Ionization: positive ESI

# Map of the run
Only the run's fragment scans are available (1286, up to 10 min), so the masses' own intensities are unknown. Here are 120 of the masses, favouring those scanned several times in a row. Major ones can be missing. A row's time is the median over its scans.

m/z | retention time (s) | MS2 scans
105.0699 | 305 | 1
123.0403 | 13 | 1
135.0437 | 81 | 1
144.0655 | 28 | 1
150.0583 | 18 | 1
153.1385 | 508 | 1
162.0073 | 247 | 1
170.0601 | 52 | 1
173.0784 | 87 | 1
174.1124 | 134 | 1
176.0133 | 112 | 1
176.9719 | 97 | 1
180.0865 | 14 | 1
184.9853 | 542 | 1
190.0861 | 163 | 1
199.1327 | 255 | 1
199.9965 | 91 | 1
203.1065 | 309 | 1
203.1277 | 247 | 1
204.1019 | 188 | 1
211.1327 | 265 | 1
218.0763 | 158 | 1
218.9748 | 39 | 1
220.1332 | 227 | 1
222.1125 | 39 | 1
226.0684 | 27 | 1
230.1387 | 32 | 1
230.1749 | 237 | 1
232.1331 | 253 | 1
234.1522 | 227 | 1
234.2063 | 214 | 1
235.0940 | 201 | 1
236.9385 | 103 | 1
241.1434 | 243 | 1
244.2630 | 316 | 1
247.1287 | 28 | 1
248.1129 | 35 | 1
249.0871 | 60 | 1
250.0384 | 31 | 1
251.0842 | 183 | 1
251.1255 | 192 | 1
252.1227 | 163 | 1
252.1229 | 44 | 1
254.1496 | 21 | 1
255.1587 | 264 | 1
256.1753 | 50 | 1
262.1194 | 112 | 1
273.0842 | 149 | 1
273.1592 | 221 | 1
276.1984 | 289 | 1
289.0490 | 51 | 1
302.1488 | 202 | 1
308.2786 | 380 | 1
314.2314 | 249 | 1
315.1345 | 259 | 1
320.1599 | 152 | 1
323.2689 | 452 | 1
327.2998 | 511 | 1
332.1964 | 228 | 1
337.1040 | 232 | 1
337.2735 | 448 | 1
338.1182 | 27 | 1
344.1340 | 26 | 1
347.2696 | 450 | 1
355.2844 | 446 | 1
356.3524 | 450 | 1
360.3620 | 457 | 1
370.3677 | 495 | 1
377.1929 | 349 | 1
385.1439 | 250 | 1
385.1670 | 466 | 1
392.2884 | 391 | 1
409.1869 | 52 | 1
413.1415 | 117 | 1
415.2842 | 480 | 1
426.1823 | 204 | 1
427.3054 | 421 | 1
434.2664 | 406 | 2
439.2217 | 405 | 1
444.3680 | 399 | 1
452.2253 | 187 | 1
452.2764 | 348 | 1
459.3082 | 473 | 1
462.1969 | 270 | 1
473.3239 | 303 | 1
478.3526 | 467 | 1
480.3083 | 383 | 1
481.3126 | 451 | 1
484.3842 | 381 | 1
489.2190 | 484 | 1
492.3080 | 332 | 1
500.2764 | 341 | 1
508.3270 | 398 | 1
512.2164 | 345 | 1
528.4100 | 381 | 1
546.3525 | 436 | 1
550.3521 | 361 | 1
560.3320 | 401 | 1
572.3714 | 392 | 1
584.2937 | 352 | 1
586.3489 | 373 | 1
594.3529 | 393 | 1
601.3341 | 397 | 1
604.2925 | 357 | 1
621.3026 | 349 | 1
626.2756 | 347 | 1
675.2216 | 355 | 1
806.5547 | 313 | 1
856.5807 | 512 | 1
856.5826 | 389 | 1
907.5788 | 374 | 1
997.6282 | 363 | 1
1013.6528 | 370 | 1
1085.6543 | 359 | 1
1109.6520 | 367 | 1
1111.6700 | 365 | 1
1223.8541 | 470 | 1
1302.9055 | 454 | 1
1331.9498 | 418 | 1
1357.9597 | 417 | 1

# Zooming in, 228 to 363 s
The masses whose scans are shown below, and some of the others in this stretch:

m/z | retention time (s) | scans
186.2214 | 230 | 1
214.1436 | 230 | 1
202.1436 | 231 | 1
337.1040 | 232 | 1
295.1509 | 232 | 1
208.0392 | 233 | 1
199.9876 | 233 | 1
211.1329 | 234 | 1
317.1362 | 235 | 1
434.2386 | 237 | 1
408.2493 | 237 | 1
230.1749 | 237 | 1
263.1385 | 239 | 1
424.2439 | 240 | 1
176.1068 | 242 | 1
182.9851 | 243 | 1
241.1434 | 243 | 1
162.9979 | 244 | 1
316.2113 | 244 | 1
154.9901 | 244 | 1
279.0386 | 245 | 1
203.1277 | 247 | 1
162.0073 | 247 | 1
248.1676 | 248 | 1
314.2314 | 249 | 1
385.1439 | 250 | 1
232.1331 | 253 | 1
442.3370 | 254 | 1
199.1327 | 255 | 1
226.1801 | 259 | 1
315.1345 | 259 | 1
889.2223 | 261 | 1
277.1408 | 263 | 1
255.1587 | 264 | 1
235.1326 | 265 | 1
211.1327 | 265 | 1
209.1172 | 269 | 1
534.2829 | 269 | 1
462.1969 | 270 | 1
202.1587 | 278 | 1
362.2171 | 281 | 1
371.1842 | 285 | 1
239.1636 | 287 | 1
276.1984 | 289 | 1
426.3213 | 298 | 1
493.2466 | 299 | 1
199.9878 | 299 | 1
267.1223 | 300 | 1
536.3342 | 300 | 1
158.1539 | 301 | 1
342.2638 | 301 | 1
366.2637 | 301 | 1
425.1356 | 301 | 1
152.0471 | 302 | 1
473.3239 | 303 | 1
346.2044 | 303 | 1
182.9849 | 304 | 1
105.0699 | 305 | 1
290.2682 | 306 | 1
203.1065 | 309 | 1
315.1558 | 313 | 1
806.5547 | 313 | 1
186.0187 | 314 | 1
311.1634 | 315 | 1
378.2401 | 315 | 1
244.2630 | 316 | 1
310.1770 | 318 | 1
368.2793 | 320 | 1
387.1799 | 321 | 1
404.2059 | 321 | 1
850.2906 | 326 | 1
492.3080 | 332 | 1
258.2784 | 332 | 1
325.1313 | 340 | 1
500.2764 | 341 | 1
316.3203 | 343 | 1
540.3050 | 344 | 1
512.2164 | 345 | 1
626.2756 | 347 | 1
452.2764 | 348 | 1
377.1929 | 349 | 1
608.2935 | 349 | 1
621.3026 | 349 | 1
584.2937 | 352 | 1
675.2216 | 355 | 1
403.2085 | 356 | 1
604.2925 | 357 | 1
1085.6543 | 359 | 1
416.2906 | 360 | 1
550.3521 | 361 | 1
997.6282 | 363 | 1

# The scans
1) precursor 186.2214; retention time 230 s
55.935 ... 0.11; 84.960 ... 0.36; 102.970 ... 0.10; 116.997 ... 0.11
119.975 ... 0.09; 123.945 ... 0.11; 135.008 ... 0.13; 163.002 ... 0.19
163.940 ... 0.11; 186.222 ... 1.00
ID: Best ion formula, uncertain: C12H28N+. The call may need more than this one scan. Much of the strong signal is not assigned to this ion.

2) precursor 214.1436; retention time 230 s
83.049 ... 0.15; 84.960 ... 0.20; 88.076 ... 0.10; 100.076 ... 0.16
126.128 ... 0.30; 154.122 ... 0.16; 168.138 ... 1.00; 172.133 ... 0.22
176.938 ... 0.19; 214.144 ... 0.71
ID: Likely formula C11H19NO3 ([M+H]+, ion C11H20NO3+). Class: Carboxylic acids and derivatives.
Possible structures for C11H19NO3 [M+H]+ (probability): 4-methyl-2-[[(Z)-4-oxopent-2-en-2-yl]amino]pentanoic acid, CC(=O)C=C(C)NC(CC(C)C)C(=O)O (17%) | CCC(C)C(NC(C)=CC(C)=O)C(=O)O (in silico) (3%) | other (80%)
Assigned peaks: 214.144 = C11H20NO3+ (precursor) | 172.133 = C9H18NO2+ (loss of C2H2O) | 168.138 = C10H18NO+ (loss of CH2O2) | 154.122 = C9H16NO+ (loss of C2H4O2) | 126.128 = C8H16N+ (loss of C3H4O3) | 100.076 = C5H10NO+ | 88.076 = C4H10NO+ | 83.049 = C5H7O+

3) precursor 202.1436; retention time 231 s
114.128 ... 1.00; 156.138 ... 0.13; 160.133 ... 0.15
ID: [M+H]+ of C10H19NO3, probably N-Acetylaminooctanoic acid, CCCCCCC(NC(C)=O)C(=O)O.
Possible structures for C10H19NO3 [M+H]+ (probability): N-Acetylaminooctanoic acid, CCCCCCC(NC(C)=O)C(=O)O (73%) | other (27%)
Assigned peaks: 160.133 = C8H18NO2+ (loss of C2H2O) | 156.138 = C9H18NO+ (loss of CH2O2) | 114.128 = C7H16N+ (loss of C3H4O3)

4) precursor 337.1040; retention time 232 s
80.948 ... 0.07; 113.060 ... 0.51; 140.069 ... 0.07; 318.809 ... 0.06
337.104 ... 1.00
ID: Likely formula C18H18O5 ([M+Na]+, ion C18H18NaO5+).
Assigned peaks: 337.104 = C18H18NaO5+ (precursor) | 113.060 = C6H9O2+

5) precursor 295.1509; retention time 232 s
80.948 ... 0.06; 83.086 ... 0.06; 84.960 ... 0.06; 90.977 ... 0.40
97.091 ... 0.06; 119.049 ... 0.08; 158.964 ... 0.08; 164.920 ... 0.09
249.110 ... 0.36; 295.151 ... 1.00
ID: Mass differences fit C2H6O to 249.110. Fragments with one fitting formula: 83.086 C6H11+.

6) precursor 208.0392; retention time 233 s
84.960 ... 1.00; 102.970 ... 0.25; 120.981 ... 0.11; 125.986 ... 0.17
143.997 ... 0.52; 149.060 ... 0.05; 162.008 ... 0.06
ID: Reads as calcium adduct ion (CaC7H10N3O2+).

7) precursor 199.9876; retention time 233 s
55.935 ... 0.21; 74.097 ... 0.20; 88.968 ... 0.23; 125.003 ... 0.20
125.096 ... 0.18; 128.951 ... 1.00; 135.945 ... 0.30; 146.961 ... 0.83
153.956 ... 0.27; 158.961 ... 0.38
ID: Likely inorganic or metal-containing ion.

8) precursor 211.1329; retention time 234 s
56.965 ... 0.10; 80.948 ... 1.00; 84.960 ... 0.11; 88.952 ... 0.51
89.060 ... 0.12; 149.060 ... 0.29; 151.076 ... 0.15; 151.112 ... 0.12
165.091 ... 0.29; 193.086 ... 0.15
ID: Composition C12H19O3+; not identified further. A better scan would help confirm this. Much of the strong signal is not assigned to this ion.

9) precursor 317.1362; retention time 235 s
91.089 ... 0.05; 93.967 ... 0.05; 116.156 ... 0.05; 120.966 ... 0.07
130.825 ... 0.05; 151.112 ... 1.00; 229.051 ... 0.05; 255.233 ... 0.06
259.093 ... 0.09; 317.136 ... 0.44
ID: Best ion formula, uncertain: C16H22NaO5+.
Assigned peaks: 317.136 = C16H22NaO5+ (precursor) | 151.112 = C10H15O+

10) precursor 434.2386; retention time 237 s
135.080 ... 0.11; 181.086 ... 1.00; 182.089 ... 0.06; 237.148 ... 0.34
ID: Likely formula C20H32O9 ([M+NH4]+, ion C20H36NO9+).
Assigned peaks: 237.148 = C14H21O3+ | 181.086 = C10H13O3+ | 135.080 = C9H11O+

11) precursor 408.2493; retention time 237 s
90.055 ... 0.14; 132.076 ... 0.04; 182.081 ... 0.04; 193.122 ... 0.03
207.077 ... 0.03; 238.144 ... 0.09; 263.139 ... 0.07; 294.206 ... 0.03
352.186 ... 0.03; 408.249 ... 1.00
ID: Ranked ion formulas (unconfirmed): C21H34N3O5+, score 0.47. Mass differences fit C4H8 to 352.186. Fragments with one fitting formula: 90.055 C3H8NO2+.

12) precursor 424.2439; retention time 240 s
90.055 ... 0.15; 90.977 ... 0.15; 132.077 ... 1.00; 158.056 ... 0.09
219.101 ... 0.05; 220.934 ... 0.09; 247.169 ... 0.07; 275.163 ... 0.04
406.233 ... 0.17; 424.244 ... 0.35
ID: Best ion formula, uncertain: C21H34N3O6+. Class: Carboxylic acids and derivatives.
Assigned peaks: 424.244 = C21H34N3O6+ (precursor) | 406.233 = C21H32N3O5+ (loss of H2O) | 247.169 = C16H23O2+ | 219.101 = C13H15O3+ | 158.056 = C5H8N3O3+ | 132.077 = C4H10N3O2+ | 90.055 = C3H8NO2+

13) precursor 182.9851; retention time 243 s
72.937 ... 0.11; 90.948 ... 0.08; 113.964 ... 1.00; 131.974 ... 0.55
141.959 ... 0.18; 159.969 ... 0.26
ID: Likely inorganic or metal-containing ion.

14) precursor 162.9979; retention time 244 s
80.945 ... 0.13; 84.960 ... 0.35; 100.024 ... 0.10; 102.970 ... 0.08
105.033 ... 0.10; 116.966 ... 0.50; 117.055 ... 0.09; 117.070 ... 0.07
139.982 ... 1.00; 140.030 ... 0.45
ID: Unknown.

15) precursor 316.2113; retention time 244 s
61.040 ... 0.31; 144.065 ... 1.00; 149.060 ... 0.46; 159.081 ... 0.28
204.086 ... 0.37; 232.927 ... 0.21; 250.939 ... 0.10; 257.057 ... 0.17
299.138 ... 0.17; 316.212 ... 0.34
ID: Ranked ion formulas (unconfirmed): C16H30NO5+, score 0.66. If right, neutral C16H29NO5, [M+H]+. Assuming C16H30NO5+: peaks explained: 204.086 C8H14NO5+, 159.081 C11H11O+, 149.060 C9H9O2+, 144.065 C6H10NO3+.

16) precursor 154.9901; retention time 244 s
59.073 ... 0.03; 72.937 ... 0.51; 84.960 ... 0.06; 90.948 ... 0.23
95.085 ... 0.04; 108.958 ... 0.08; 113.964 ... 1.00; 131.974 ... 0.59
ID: Likely inorganic or metal-containing ion.

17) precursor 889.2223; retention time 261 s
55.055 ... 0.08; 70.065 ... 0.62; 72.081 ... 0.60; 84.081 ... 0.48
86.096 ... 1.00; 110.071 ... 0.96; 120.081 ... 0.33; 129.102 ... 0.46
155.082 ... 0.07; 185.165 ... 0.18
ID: Fragments with one fitting formula: 155.082 C7H11N2O2+, 129.102 C6H13N2O+, 120.081 C8H10N+, 110.071 C5H8N3+, 86.096 C5H12N+, 84.081 C5H10N+, 72.081 C4H10N+, 70.065 C4H8N+, 55.055 C4H7+. Often a marker: 120.081 (phenylalanine immonium), 110.071 (histidine immonium), 86.096 (leucine or isoleucine immonium); isomers are possible.

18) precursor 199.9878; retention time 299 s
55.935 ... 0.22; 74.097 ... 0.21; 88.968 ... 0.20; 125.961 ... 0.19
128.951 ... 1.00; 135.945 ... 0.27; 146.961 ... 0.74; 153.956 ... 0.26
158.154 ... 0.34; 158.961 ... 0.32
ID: Likely inorganic or metal-containing ion.

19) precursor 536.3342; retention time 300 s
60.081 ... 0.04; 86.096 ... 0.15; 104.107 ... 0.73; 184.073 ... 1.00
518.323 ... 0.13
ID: Tentatively the lipid LPC 18:2;O (C26H50NO8P, [M+H]+).
Assigned peaks: 518.323 = C26H49NO7P+ (loss of H2O) | 184.073 = C5H15NO4P+ | 104.107 = C5H14NO+ | 86.096 = C5H12N+

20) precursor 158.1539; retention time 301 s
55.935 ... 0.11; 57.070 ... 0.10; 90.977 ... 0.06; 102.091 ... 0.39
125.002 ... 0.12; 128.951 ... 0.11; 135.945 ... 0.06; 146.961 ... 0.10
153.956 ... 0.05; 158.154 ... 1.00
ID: Likely formula C9H19NO ([M+H]+, ion C9H20NO+).

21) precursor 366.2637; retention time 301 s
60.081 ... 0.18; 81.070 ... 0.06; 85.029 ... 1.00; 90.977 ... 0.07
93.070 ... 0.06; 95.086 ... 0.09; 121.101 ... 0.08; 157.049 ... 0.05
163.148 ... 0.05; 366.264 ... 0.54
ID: Tentatively the lipid CAR 14:3 (C21H35NO4, [M+H]+).
Assigned peaks: 366.264 = C21H36NO4+ (precursor) | 163.148 = C12H19+ | 157.049 = C7H9O4+ | 121.101 = C9H13+ | 95.086 = C7H11+ | 93.070 = C7H9+ | 85.029 = C4H5O2+ | 81.070 = C6H9+ | 60.081 = C3H10N+

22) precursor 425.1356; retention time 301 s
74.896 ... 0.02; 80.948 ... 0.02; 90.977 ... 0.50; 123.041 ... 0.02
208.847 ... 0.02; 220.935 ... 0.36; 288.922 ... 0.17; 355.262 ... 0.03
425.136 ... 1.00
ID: Best ion formula, uncertain: C22H26KO6+. This ion alone may not settle the call. Much of the strong signal is not assigned to this ion.

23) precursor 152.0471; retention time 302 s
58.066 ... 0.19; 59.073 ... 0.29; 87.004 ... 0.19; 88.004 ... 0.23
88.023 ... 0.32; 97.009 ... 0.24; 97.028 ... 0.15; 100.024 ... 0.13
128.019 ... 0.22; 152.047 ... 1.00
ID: Fragments with one fitting formula: 97.028 C5H5O2+, 58.066 C3H8N+.

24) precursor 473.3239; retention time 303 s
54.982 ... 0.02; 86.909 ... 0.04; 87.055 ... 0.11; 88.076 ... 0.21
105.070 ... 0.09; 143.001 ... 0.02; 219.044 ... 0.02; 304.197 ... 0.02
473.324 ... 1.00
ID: Composition C27H46NaO5+; not identified further. This ion alone may not settle the call.

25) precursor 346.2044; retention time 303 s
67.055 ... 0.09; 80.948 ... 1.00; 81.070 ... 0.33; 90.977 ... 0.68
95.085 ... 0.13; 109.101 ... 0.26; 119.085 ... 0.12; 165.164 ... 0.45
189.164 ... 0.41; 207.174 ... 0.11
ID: Composition C17H32NO4S+; not identified further. A better scan would help confirm this.
Assigned peaks: 207.174 = C14H23O+ | 189.164 = C14H21+ | 165.164 = C12H21+ | 119.085 = C9H11+ | 109.101 = C8H13+ | 95.085 = C7H11+ | 81.070 = C6H9+ | 67.055 = C5H7+

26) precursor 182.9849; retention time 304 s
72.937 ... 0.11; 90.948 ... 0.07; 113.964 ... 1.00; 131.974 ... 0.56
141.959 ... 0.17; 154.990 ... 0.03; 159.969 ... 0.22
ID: Likely inorganic or metal-containing ion.

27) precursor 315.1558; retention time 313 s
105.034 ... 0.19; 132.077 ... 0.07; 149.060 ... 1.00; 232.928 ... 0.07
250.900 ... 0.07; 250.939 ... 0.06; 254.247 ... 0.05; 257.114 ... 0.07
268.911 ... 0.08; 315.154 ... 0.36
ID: No confident match or formula.

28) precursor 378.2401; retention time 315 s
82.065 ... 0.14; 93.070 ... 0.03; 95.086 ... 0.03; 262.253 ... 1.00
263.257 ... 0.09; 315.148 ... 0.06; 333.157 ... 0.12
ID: Composition C18H37NO5P+; not identified further.

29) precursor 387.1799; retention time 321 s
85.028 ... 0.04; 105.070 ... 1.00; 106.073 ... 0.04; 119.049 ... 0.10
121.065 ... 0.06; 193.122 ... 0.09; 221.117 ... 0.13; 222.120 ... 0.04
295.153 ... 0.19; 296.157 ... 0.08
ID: [M+H]+ of C22H26O6; best candidate, uncertain: Cc1ccc(C2OC3COC(c4ccc(C)cc4)OC3C(C(O)CO)O2)cc1.
Possible structures for C22H26O6 [M+H]+ (probability): Cc1ccc(C2OC3COC(c4ccc(C)cc4)OC3C(C(O)CO)O2)cc1 (62%) | Cc1ccccc1C1OC2COC(c3ccccc3C)OC2C(C(O)CO)O1 (3%) | other (35%)
Assigned peaks: 295.153 = C16H23O5+ (loss of C6H4O) | 221.117 = C13H17O3+ | 193.122 = C12H17O2+ | 121.065 = C8H9O+ | 119.049 = C8H7O+ | 105.070 = C8H9+

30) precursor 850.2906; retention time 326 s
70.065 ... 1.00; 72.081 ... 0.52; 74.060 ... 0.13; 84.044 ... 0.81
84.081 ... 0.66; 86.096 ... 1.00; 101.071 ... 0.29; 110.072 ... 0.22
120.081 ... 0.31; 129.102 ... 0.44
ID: Fragments with one fitting formula: 129.102 C6H13N2O+, 120.081 C8H10N+, 101.071 C4H9N2O+, 86.096 C5H12N+, 84.081 C5H10N+, 84.044 C4H6NO+, 74.060 C3H8NO+, 72.081 C4H10N+, 70.065 C4H8N+. Often a marker: 120.081 (phenylalanine immonium), 86.096 (leucine or isoleucine immonium), 84.081 (lysine or pipecolate immonium); isomers are possible.

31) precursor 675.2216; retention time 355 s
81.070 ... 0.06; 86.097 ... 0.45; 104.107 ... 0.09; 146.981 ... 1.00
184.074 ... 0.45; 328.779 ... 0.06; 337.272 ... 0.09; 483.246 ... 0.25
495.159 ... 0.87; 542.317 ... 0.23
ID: Mass differences fit C6H12O6 to 495.159. Fragments with one fitting formula: 104.107 C5H14NO+, 86.097 C5H12N+, 81.070 C6H9+.

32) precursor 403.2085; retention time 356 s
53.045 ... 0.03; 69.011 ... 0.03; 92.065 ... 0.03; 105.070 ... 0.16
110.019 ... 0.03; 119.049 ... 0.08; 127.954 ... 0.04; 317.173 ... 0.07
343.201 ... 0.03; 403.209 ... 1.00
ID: Best ion formula, uncertain: C21H32NaO6+.
Assigned peaks: 403.209 = C21H32NaO6+ (precursor) | 317.173 = C17H26NaO4+ (loss of C4H6O2) | 119.049 = C8H7O+ | 105.070 = C8H9+

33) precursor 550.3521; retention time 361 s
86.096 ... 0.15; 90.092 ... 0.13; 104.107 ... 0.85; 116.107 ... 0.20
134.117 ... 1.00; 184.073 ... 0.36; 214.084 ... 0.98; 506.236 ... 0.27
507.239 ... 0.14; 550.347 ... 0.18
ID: Best ion formula, uncertain: C27H53NO8P+. Class: Glycerophospholipids.
Assigned peaks: 550.347 = C27H53NO8P+ (precursor) | 214.084 = C6H17NO5P+ | 184.073 = C5H15NO4P+ | 134.117 = C6H16NO2+ | 116.107 = C6H14NO+ | 104.107 = C5H14NO+ | 90.092 = C4H12NO+ | 86.096 = C5H12N+

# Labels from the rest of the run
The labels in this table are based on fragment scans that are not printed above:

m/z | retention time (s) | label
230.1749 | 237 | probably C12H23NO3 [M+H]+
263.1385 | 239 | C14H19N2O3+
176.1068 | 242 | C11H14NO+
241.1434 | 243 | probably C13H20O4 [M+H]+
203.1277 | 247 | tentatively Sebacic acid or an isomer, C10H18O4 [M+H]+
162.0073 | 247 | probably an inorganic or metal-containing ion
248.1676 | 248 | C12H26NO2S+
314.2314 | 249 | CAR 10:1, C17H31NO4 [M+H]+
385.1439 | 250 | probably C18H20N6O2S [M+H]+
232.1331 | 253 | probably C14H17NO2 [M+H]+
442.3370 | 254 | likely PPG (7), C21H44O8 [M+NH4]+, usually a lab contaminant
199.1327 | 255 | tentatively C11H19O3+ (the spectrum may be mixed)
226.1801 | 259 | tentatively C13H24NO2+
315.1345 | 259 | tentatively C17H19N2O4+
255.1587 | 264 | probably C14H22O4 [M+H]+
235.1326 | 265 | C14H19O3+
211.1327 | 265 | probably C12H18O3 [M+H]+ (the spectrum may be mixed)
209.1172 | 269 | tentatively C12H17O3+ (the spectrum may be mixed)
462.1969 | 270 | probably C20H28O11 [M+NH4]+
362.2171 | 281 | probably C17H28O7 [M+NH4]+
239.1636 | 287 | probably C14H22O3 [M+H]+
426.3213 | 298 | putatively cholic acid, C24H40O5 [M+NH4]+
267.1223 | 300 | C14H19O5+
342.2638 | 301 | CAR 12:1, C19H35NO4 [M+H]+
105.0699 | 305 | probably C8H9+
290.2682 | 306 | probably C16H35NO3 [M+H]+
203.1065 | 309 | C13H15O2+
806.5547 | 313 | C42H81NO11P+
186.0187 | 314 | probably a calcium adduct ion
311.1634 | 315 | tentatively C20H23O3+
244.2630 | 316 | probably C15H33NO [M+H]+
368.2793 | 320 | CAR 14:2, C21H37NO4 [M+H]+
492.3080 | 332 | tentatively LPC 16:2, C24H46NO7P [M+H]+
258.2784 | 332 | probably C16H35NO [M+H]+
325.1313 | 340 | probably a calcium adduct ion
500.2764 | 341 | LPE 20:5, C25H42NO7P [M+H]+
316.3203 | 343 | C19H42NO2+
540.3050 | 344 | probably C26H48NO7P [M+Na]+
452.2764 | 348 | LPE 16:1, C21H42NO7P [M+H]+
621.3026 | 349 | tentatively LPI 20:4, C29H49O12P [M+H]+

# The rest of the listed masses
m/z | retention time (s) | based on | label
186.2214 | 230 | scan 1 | tentatively C12H28N+ (the spectrum may be mixed)
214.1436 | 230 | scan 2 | probably C11H19NO3 [M+H]+
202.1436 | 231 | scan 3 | likely N-Acetylaminooctanoic acid, C10H19NO3 [M+H]+
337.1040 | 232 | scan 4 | probably C18H18O5 [M+Na]+
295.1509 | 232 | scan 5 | no label
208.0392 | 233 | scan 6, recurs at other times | probably a calcium adduct ion (perhaps background, or a peak's tail)
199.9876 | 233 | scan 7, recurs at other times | probably an inorganic or metal-containing ion (perhaps background, or a peak's tail)
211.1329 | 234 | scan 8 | probably C12H19O3+ (the spectrum may be mixed)
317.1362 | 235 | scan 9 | tentatively C16H22NaO5+
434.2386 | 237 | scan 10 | probably C20H32O9 [M+NH4]+
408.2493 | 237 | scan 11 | no label
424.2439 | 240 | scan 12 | tentatively C21H34N3O6+
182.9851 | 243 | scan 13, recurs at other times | probably an inorganic or metal-containing ion (perhaps background, or a peak's tail)
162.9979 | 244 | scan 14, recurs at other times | no label (perhaps background, or a peak's tail)
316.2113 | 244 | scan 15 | no label
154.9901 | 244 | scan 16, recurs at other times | probably an inorganic or metal-containing ion (perhaps background, or a peak's tail)
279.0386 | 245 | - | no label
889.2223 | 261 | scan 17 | no label
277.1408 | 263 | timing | probably [M+Na]+ of the molecule that gives 255.1587 (C14H22O4)
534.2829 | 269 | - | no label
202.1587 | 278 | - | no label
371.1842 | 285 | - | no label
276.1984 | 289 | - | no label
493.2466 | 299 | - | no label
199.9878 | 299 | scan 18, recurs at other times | probably an inorganic or metal-containing ion (perhaps background, or a peak's tail)
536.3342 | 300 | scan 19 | tentatively LPC 18:2;O, C26H50NO8P [M+H]+
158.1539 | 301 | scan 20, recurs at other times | probably C9H19NO [M+H]+ (perhaps background, or a peak's tail)
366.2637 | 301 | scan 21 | tentatively CAR 14:3, C21H35NO4 [M+H]+
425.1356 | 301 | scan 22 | tentatively C22H26KO6+ (the spectrum may be mixed)
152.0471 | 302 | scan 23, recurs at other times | no label (perhaps background, or a peak's tail)
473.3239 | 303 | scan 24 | probably C27H46NaO5+
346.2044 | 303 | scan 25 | probably C17H32NO4S+
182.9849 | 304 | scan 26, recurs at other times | probably an inorganic or metal-containing ion (perhaps background, or a peak's tail)
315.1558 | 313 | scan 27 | no label
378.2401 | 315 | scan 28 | probably C18H37NO5P+
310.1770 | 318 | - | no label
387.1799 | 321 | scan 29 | tentatively Cc1ccc(C2OC3COC(c4ccc(C)cc4)OC3C(C(O)CO)O2)cc1, C22H26O6 [M+H]+
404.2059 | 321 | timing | probably [M+NH4]+ of the molecule that gives 387.1799 (C22H26O6)
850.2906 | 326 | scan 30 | no label
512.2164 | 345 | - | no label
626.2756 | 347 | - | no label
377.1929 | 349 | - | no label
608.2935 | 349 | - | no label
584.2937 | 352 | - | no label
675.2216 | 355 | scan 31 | no label
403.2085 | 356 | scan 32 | tentatively C21H32NaO6+
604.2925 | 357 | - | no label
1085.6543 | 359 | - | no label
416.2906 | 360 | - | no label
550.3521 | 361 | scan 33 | tentatively C27H53NO8P+
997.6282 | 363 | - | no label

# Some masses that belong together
- At 264 s, 2 masses probably come from one molecule, C14H22O4: 255.1587 [M+H]+ and 277.1408 [M+Na]+.
- At 321 s, 2 masses probably come from one molecule, tentatively Cc1ccc(C2OC3COC(c4ccc(C)cc4)OC3C(C(O)CO)O2)cc1 (C22H26O6): 387.1799 [M+H]+ and 404.2059 [M+NH4]+.